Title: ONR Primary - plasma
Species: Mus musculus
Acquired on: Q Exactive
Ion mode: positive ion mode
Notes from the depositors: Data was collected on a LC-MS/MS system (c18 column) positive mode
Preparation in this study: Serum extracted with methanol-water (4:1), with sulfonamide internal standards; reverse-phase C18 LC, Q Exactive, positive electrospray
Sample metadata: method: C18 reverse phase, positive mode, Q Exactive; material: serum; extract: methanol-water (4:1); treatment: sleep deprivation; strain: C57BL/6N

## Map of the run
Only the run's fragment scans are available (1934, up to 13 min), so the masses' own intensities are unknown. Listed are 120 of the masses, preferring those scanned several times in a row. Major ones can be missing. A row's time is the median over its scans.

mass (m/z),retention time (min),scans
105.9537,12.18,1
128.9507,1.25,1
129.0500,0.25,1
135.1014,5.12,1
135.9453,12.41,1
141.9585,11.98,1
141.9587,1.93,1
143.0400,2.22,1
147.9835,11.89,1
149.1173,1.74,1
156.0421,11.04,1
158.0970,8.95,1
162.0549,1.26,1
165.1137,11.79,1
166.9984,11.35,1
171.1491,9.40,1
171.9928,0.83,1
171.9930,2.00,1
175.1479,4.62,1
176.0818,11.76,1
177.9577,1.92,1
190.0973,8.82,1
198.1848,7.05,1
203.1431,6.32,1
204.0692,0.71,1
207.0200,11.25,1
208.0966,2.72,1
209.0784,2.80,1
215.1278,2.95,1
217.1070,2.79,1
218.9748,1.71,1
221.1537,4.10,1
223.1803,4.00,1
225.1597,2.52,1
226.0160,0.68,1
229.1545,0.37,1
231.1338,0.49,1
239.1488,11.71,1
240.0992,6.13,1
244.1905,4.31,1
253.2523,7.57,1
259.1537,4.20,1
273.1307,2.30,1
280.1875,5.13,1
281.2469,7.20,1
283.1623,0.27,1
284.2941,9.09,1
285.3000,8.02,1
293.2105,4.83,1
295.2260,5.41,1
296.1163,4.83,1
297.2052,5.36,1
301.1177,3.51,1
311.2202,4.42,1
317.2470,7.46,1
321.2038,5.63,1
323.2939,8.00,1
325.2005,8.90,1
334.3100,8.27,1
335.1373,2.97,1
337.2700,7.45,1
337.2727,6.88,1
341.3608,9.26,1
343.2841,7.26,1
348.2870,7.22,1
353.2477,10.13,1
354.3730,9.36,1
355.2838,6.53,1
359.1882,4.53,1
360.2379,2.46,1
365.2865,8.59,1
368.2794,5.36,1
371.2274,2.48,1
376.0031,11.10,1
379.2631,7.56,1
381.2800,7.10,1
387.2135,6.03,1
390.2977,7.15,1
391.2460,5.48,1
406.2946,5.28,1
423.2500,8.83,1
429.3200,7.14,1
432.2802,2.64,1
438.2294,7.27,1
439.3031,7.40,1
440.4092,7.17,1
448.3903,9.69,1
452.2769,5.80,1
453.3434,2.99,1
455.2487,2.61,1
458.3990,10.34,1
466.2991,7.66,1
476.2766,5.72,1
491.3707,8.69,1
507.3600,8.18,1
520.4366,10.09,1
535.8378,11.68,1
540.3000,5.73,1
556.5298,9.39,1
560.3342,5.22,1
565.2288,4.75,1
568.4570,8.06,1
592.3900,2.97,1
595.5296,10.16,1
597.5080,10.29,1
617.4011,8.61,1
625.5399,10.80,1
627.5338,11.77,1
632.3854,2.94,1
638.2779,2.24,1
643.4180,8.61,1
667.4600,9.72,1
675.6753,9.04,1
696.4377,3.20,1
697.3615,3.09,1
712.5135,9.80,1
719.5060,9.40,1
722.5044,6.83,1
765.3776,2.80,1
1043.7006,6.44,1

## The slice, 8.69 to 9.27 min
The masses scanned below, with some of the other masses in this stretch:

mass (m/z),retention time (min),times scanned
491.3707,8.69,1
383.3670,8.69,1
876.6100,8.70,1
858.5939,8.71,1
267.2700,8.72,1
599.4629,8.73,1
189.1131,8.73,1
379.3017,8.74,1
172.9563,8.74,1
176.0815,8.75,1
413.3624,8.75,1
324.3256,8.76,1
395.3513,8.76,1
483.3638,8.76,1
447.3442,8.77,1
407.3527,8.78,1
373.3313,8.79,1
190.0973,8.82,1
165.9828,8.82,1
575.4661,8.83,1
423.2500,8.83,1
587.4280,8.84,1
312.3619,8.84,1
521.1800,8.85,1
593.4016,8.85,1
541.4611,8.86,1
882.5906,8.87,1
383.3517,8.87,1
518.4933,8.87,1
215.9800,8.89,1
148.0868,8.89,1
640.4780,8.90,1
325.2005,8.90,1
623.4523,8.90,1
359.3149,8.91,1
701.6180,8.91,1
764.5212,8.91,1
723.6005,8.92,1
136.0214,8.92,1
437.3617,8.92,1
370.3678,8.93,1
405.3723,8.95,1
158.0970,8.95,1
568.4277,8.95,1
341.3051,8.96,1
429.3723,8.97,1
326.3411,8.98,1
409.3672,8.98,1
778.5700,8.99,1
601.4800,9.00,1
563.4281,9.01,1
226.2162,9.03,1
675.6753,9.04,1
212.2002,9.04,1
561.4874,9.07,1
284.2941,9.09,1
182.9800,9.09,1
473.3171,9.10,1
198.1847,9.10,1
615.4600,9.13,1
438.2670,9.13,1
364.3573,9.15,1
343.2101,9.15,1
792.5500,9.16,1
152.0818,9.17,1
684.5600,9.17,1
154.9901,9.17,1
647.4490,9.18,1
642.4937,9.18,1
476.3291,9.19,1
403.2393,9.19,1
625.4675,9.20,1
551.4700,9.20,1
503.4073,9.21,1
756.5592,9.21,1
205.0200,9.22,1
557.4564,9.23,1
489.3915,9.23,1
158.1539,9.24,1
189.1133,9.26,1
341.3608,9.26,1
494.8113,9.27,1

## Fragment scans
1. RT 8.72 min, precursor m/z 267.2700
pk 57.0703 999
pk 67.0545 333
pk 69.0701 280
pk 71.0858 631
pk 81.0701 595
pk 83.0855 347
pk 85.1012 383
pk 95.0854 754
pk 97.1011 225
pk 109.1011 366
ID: Fragments with one fitting formula: 109.1011 C8H13+, 97.1011 C7H13+, 95.0854 C7H11+, 85.1012 C6H13+, 83.0855 C6H11+, 81.0701 C6H9+, 71.0858 C5H11+, 69.0701 C5H9+, 67.0545 C5H7+, 57.0703 C4H9+.

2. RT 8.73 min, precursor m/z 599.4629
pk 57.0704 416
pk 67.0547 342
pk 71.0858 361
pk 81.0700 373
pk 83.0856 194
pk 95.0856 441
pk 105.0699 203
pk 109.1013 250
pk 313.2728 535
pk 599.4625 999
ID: Formula candidates: C33H63N2O7+ 0.89. If right, neutral C33H62N2O7, [M+H]+. Under C33H63N2O7+: fragment formulas: 313.2728 C19H37O3+, 109.1013 C8H13+, 105.0699 C8H9+, 95.0856 C7H11+, 83.0856 C6H11+, 81.0700 C6H9+, 71.0858 C5H11+, 67.0547 C5H7+, 57.0704 C4H9+.

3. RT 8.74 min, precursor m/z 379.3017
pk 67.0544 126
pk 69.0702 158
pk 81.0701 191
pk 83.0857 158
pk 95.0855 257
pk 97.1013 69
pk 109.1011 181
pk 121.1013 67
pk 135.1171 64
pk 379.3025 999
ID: Best ion formula, uncertain: C24H43OS+.
Peaks: 379.3025: C24H43OS+ precursor; 135.1171: C10H15+; 121.1013: C9H13+; 109.1011: C8H13+; 97.1013: C7H13+; 95.0855: C7H11+; 83.0857: C6H11+; 81.0701: C6H9+; 69.0702: C5H9+; 67.0544: C5H7+

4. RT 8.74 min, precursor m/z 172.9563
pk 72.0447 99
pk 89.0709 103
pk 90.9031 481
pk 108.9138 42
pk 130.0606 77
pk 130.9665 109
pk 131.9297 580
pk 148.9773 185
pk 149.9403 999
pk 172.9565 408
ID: Likely inorganic or metal-containing ion.

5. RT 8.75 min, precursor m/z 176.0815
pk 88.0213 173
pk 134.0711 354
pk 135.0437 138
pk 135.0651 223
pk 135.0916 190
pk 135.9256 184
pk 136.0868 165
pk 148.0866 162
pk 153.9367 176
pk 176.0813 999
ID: Composition C9H10N3O+; not identified further.

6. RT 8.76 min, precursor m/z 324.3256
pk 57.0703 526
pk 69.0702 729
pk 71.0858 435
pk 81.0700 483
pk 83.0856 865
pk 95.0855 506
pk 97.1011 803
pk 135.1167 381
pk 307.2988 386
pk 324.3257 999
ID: Probably FA 21:1 amide, C21H41NO, as [M+H]+.
Peaks: 324.3257: C21H42NO+ precursor; 307.2988: C21H39O+ loss of NH3; 135.1167: C10H15+; 97.1011: C7H13+; 95.0855: C7H11+; 83.0856: C6H11+; 81.0700: C6H9+; 71.0858: C5H11+; 69.0702: C5H9+; 57.0703: C4H9+

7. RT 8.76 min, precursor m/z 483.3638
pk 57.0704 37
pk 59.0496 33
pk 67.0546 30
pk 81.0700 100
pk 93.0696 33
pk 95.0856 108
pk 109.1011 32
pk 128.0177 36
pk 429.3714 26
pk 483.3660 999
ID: Fragments with one fitting formula: 109.1011 C8H13+, 95.0856 C7H11+, 93.0696 C7H9+, 81.0700 C6H9+, 67.0546 C5H7+, 59.0496 C3H7O+, 57.0704 C4H9+. Formula candidates: C23H51N2O8+ 0.15.

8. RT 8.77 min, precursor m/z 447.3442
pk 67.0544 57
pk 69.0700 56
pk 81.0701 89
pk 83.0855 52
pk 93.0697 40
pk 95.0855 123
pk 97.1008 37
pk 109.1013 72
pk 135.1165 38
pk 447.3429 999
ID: Best ion formula, uncertain: C26H48NaO4+.
Peaks: 447.3429: C26H48NaO4+ precursor; 135.1165: C10H15+; 109.1013: C8H13+; 97.1008: C7H13+; 95.0855: C7H11+; 93.0697: C7H9+; 83.0855: C6H11+; 81.0701: C6H9+; 69.0700: C5H9+; 67.0544: C5H7+

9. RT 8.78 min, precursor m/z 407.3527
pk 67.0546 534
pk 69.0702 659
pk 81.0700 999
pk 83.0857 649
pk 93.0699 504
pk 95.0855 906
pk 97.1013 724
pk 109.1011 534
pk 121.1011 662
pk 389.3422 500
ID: Composition C26H47O3+; not identified further.
Peaks: 389.3422: C26H45O2+ loss of H2O; 121.1011: C9H13+; 109.1011: C8H13+; 97.1013: C7H13+; 95.0855: C7H11+; 93.0699: C7H9+; 83.0857: C6H11+; 81.0700: C6H9+; 69.0702: C5H9+; 67.0546: C5H7+

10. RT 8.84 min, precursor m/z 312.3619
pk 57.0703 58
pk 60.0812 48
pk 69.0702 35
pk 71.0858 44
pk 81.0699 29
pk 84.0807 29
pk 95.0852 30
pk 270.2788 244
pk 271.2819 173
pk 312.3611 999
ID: Best ion formula, uncertain: C21H46N+.

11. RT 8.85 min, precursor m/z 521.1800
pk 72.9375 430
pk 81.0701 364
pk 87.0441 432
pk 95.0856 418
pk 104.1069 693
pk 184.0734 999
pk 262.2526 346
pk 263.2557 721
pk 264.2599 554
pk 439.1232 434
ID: Fragments with one fitting formula: 104.1069 C5H14NO+, 95.0856 C7H11+, 87.0441 C4H7O2+, 81.0701 C6H9+.

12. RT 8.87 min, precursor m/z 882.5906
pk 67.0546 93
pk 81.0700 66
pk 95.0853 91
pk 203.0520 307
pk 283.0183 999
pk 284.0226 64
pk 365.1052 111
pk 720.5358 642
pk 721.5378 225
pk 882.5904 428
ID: Fragments with one fitting formula: 95.0853 C7H11+, 81.0700 C6H9+, 67.0546 C5H7+.

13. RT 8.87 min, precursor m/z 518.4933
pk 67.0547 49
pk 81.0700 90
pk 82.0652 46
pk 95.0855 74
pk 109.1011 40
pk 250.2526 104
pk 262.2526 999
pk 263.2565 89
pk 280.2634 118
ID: Tentatively the lipid Cer 34:2;O2 (C34H65NO3, [M+H-H2O]+).
Peaks: 280.2634: C18H34NO+; 262.2526: C18H32N+; 250.2526: C17H32N+; 109.1011: C8H13+; 95.0855: C7H11+; 82.0652: C5H8N+; 81.0700: C6H9+; 67.0547: C5H7+

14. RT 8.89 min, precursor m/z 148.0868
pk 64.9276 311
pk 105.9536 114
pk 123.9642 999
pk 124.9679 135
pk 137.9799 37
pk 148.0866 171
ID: Best ion formula, uncertain: C8H10N3+. Possibly formed in the source. Some main peaks are unassigned, so the spectrum may be mixed.

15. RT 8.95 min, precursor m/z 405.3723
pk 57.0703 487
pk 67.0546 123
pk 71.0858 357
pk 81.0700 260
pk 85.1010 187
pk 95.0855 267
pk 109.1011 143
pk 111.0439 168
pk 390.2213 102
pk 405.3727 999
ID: Best ion formula, uncertain: C27H49O2+.
Peaks: 405.3727: C27H49O2+ precursor; 111.0439: C6H7O2+; 109.1011: C8H13+; 95.0855: C7H11+; 85.1010: C6H13+; 81.0700: C6H9+; 71.0858: C5H11+; 67.0546: C5H7+; 57.0703: C4H9+

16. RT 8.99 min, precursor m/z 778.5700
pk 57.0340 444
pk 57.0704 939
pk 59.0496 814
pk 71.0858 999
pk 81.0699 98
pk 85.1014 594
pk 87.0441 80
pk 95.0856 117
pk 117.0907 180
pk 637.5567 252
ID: Fragments with one fitting formula: 117.0907 C6H13O2+, 95.0856 C7H11+, 87.0441 C4H7O2+, 85.1014 C6H13+, 81.0699 C6H9+, 71.0858 C5H11+, 59.0496 C3H7O+, 57.0704 C4H9+, 57.0340 C3H5O+.

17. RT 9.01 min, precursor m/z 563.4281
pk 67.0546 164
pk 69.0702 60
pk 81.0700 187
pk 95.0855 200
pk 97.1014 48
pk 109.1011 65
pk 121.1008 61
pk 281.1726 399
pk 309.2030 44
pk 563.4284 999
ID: Fragments with one fitting formula: 121.1008 C9H13+, 109.1011 C8H13+, 97.1014 C7H13+, 95.0855 C7H11+, 81.0700 C6H9+, 69.0702 C5H9+, 67.0546 C5H7+. Formula candidates: C32H60NaO6+ 0.17.

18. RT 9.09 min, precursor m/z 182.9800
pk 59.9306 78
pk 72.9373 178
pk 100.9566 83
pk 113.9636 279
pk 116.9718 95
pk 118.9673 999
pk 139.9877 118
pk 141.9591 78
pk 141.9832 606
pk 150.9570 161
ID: Likely inorganic or metal-containing ion.

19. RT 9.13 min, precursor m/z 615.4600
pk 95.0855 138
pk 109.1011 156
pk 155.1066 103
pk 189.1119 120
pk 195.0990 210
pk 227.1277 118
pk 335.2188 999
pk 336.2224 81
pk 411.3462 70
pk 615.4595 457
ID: Fragments with one fitting formula: 155.1066 C9H15O2+, 109.1011 C8H13+, 95.0855 C7H11+.

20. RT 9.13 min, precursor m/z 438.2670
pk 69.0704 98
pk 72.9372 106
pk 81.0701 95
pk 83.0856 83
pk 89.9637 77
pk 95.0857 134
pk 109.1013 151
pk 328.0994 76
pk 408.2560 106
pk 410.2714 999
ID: Losses from the precursor: CO to 410.2714, CH2O to 408.2560. Formula candidates: C24H40NO4S+ 0.89. If right, neutral C24H39NO4S, [M+H]+. Under C24H40NO4S+: fragment formulas: 410.2714 C23H40NO3S+, 408.2560 C23H38NO3S+, 109.1013 C8H13+, 95.0857 C7H11+, 89.9637 CNO2S+, 83.0856 C6H11+, 81.0701 C6H9+, 69.0704 C5H9+.

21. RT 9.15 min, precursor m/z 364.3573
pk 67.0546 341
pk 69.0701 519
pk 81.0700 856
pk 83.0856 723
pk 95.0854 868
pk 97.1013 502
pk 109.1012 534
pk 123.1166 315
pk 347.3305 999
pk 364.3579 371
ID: Ion C24H46NO+, likely [M+H]+ of C24H45NO; structure open.
Peaks: 364.3579: C24H46NO+ precursor; 347.3305: C24H43O+ loss of NH3; 123.1166: C9H15+; 109.1012: C8H13+; 97.1013: C7H13+; 95.0854: C7H11+; 83.0856: C6H11+; 81.0700: C6H9+; 69.0701: C5H9+; 67.0546: C5H7+

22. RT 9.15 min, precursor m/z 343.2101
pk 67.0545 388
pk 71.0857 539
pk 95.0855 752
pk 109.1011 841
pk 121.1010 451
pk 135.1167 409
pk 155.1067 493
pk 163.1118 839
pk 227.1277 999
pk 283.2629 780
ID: Best ion formula, uncertain: C18H31O6+.
Peaks: 227.1277: C12H19O4+; 163.1118: C11H15O+; 155.1067: C9H15O2+; 135.1167: C10H15+; 121.1010: C9H13+; 109.1011: C8H13+; 95.0855: C7H11+; 71.0857: C5H11+; 67.0545: C5H7+

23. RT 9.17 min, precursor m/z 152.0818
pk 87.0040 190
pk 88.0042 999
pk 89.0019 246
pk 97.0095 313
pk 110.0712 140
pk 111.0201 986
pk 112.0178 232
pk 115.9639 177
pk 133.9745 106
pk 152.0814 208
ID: Best ion formula, uncertain: C7H10N3O+. This scan alone may not settle the call. Some main peaks are unassigned, so the spectrum may be mixed.

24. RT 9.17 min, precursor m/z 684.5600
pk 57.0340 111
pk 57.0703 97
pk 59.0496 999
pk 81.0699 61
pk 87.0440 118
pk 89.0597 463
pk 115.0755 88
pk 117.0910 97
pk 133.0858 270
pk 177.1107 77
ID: Ion C36H78NO10+, likely [M+NH4]+ of C36H74O10; structure open. Class: Organooxygen compounds.
Peaks: 117.0910: C6H13O2+; 115.0755: C6H11O2+; 87.0440: C4H7O2+; 81.0699: C6H9+; 59.0496: C3H7O+; 57.0703: C4H9+; 57.0340: C3H5O+
Candidates for C36H74O10 [M+NH4]+, with the chance of each: CCCCCCCCCCCCCCCCCCOCCOCCOCCOCCOCCOCCOCCOCCOCCO, p=0.18; CCCCCCCCCCCCCCOCC(C)OCC(C)OCC(C)OCC(C)OCCOCCOCCOCCOCCO, p=0.12; CCCCCCCCCCCCCCCCOCC(C)OCC(C)OCCOCCOCCOCCOCCOCCOCCO, p=0.11; CCCCCCCCCCCCCCCOCC(C)OCC(C)OCC(C)OCCOCCOCCOCCOCCOCCO, p=0.07; CCCCCCCCCCCCCOCC(C)OCC(C)OCC(C)OCC(C)OCC(C)OCCOCCOCCOCCO, p=0.04; other, p=0.48

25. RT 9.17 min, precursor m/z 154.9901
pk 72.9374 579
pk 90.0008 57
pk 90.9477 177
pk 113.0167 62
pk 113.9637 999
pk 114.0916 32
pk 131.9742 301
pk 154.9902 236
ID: Likely inorganic or metal-containing ion.

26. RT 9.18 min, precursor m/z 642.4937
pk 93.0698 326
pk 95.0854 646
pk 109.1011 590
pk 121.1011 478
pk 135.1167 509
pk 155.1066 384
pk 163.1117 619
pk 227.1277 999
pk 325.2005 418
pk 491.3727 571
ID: Ion C36H68NO8+, likely [M+NH4]+ of C36H64O8; structure open.
Peaks: 325.2005: C18H29O5+; 227.1277: C12H19O4+; 163.1117: C11H15O+; 155.1066: C9H15O2+; 135.1167: C10H15+; 121.1011: C9H13+; 109.1011: C8H13+; 95.0854: C7H11+; 93.0698: C7H9+

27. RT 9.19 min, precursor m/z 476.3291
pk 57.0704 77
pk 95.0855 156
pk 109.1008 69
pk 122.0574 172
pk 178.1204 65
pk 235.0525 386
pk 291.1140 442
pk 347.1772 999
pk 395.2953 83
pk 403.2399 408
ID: [M+NH4]+ of C28H43O3P; best candidate, uncertain: bis(2,4-ditert-butylphenyl) hydrogen phosphite, CC(C)(C)c1ccc(OP(O)Oc2ccc(C(C)(C)C)cc2C(C)(C)C)c(C(C)(C)C)c1. Class: Benzene and substituted derivatives.
Peaks: 403.2399: C24H36O3P+ loss of C4H11N; 347.1772: C20H28O3P+; 291.1140: C16H20O3P+; 235.0525: C12H12O3P+; 109.1008: C8H13+; 95.0855: C7H11+; 57.0704: C4H9+
Candidates for C28H43O3P [M+NH4]+, with the chance of each: bis(2,4-ditert-butylphenyl) hydrogen phosphite, CC(C)(C)c1ccc(OP(O)Oc2ccc(C(C)(C)C)cc2C(C)(C)C)c(C(C)(C)C)c1, p=0.55; other, p=0.45

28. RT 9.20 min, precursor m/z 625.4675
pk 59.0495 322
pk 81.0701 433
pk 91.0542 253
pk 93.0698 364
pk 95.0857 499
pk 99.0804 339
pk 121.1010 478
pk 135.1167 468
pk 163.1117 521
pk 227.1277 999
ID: Comes out with scan 26, and together they fit one molecule, C36H64O8, as [M+NH4]+ there and [M+H]+ here. That would make the ion C36H65O8+.
Peaks: 227.1277: C12H19O4+; 163.1117: C11H15O+; 135.1167: C10H15+; 121.1010: C9H13+; 99.0804: C6H11O+; 95.0857: C7H11+; 93.0698: C7H9+; 91.0542: C7H7+; 81.0701: C6H9+; 59.0495: C3H7O+

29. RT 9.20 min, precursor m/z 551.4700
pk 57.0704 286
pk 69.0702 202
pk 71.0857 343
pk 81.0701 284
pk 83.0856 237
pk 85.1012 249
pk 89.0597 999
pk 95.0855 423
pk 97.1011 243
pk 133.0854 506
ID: Fragments with one fitting formula: 133.0854 C6H13O3+, 97.1011 C7H13+, 95.0855 C7H11+, 89.0597 C4H9O2+, 85.1012 C6H13+, 83.0856 C6H11+, 81.0701 C6H9+, 71.0857 C5H11+, 69.0702 C5H9+, 57.0704 C4H9+.

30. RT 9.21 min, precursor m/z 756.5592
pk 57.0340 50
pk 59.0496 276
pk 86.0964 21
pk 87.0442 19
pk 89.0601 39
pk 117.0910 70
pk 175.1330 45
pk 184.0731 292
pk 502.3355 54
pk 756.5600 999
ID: Fragments with one fitting formula: 117.0910 C6H13O2+, 89.0601 C4H9O2+, 87.0442 C4H7O2+, 86.0964 C5H12N+, 59.0496 C3H7O+, 57.0340 C3H5O+.

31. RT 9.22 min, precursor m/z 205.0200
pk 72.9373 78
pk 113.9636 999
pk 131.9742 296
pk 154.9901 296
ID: Likely inorganic or metal-containing ion.

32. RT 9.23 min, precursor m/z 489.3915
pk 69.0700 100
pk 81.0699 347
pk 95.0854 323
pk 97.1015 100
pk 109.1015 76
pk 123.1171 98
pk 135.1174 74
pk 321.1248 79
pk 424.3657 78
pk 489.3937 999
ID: Fragments with one fitting formula: 135.1174 C10H15+, 123.1171 C9H15+, 109.1015 C8H13+, 97.1015 C7H13+, 95.0854 C7H11+, 81.0699 C6H9+, 69.0700 C5H9+.

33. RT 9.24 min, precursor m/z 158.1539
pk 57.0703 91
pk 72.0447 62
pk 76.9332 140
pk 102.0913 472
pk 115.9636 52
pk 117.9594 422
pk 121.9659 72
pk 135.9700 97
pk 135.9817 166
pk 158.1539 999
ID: Ion C9H20NO+, likely [M+H]+ of C9H19NO; structure open.

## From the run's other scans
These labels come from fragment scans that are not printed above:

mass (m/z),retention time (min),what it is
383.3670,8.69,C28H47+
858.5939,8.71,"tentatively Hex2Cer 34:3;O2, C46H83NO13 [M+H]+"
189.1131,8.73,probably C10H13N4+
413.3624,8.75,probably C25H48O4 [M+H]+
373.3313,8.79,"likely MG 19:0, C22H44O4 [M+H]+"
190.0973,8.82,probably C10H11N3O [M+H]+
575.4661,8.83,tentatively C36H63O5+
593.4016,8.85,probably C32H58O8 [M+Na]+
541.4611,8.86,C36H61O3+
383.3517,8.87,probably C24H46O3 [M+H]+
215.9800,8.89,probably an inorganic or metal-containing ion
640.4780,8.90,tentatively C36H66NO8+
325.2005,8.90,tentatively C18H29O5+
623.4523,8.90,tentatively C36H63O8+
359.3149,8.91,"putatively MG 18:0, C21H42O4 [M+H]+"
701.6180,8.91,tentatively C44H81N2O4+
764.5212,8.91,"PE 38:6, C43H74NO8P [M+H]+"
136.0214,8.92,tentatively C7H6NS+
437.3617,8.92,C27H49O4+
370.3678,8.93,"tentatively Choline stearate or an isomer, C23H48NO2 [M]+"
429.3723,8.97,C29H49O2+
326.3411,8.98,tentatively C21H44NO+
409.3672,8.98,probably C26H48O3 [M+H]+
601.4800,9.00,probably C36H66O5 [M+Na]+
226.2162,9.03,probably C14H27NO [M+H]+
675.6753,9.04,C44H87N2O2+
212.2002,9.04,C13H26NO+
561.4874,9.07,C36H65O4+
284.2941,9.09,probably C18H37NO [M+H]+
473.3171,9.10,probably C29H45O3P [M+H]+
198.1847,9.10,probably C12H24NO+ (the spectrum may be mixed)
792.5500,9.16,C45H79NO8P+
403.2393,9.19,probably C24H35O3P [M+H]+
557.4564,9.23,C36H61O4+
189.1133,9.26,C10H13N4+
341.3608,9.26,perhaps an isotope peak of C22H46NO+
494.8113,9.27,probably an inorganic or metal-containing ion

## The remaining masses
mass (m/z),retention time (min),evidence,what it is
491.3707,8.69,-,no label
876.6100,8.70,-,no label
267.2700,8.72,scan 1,no label
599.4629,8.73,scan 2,no label
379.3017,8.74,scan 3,tentatively C24H43OS+
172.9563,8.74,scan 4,probably an inorganic or metal-containing ion
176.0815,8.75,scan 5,probably C9H10N3O+
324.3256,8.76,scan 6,"likely FA 21:1 amide, C21H41NO [M+H]+"
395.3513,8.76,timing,probably [M+H-H2O]+ of the molecule that gives 413.3624 (C25H48O4)
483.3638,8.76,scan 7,no label
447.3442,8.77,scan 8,tentatively C26H48NaO4+
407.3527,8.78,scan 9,C26H47O3+
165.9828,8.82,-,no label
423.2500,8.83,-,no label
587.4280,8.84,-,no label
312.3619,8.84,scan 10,tentatively C21H46N+
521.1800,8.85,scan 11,no label
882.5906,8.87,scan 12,no label
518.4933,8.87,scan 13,"tentatively Cer 34:2;O2, C34H65NO3 [M+H-H2O]+"
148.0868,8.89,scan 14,tentatively C8H10N3+ (the spectrum may be mixed)
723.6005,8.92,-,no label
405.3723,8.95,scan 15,tentatively C27H49O2+
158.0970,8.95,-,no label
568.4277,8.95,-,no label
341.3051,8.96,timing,probably [M+H-H2O]+ of the molecule that gives 359.3149 (putatively MG 18:0)
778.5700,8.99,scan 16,no label
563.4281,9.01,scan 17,no label
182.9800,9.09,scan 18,probably an inorganic or metal-containing ion
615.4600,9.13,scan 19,no label
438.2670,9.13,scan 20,no label
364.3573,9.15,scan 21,probably C24H45NO [M+H]+
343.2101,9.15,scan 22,tentatively C18H31O6+
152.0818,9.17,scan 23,tentatively C7H10N3O+ (the spectrum may be mixed)
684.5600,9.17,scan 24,probably C36H74O10 [M+NH4]+
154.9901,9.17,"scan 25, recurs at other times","probably an inorganic or metal-containing ion (perhaps background, or a peak's tail)"
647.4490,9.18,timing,probably [M+Na]+ of the molecule that gives 625.4675 (C36H64O8)
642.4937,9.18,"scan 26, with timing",probably [M+NH4]+ of the molecule that gives 625.4675 (C36H64O8)
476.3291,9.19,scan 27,"tentatively bis(2,4-ditert-butylphenyl) hydrogen phosphite, C28H43O3P [M+NH4]+, usually a lab contaminant"
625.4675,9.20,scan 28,probably C36H64O8 [M+H]+
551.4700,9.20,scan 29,no label
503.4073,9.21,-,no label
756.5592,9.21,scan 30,no label
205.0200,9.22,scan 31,probably an inorganic or metal-containing ion
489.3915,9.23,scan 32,no label
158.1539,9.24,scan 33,probably C9H19NO [M+H]+

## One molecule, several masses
- At 8.75 min, 2 masses probably come from one molecule, C25H48O4: 413.3624 [M+H]+ and 395.3513 [M+H-H2O]+.
- At 8.91 min, 2 masses probably come from one molecule, putatively MG 18:0 (C21H42O4): 359.3149 [M+H]+ and 341.3051 [M+H-H2O]+.
- At 9.20 min, 3 masses probably come from one molecule, C36H64O8: 625.4675 [M+H]+, 647.4490 [M+Na]+ and 642.4937 [M+NH4]+.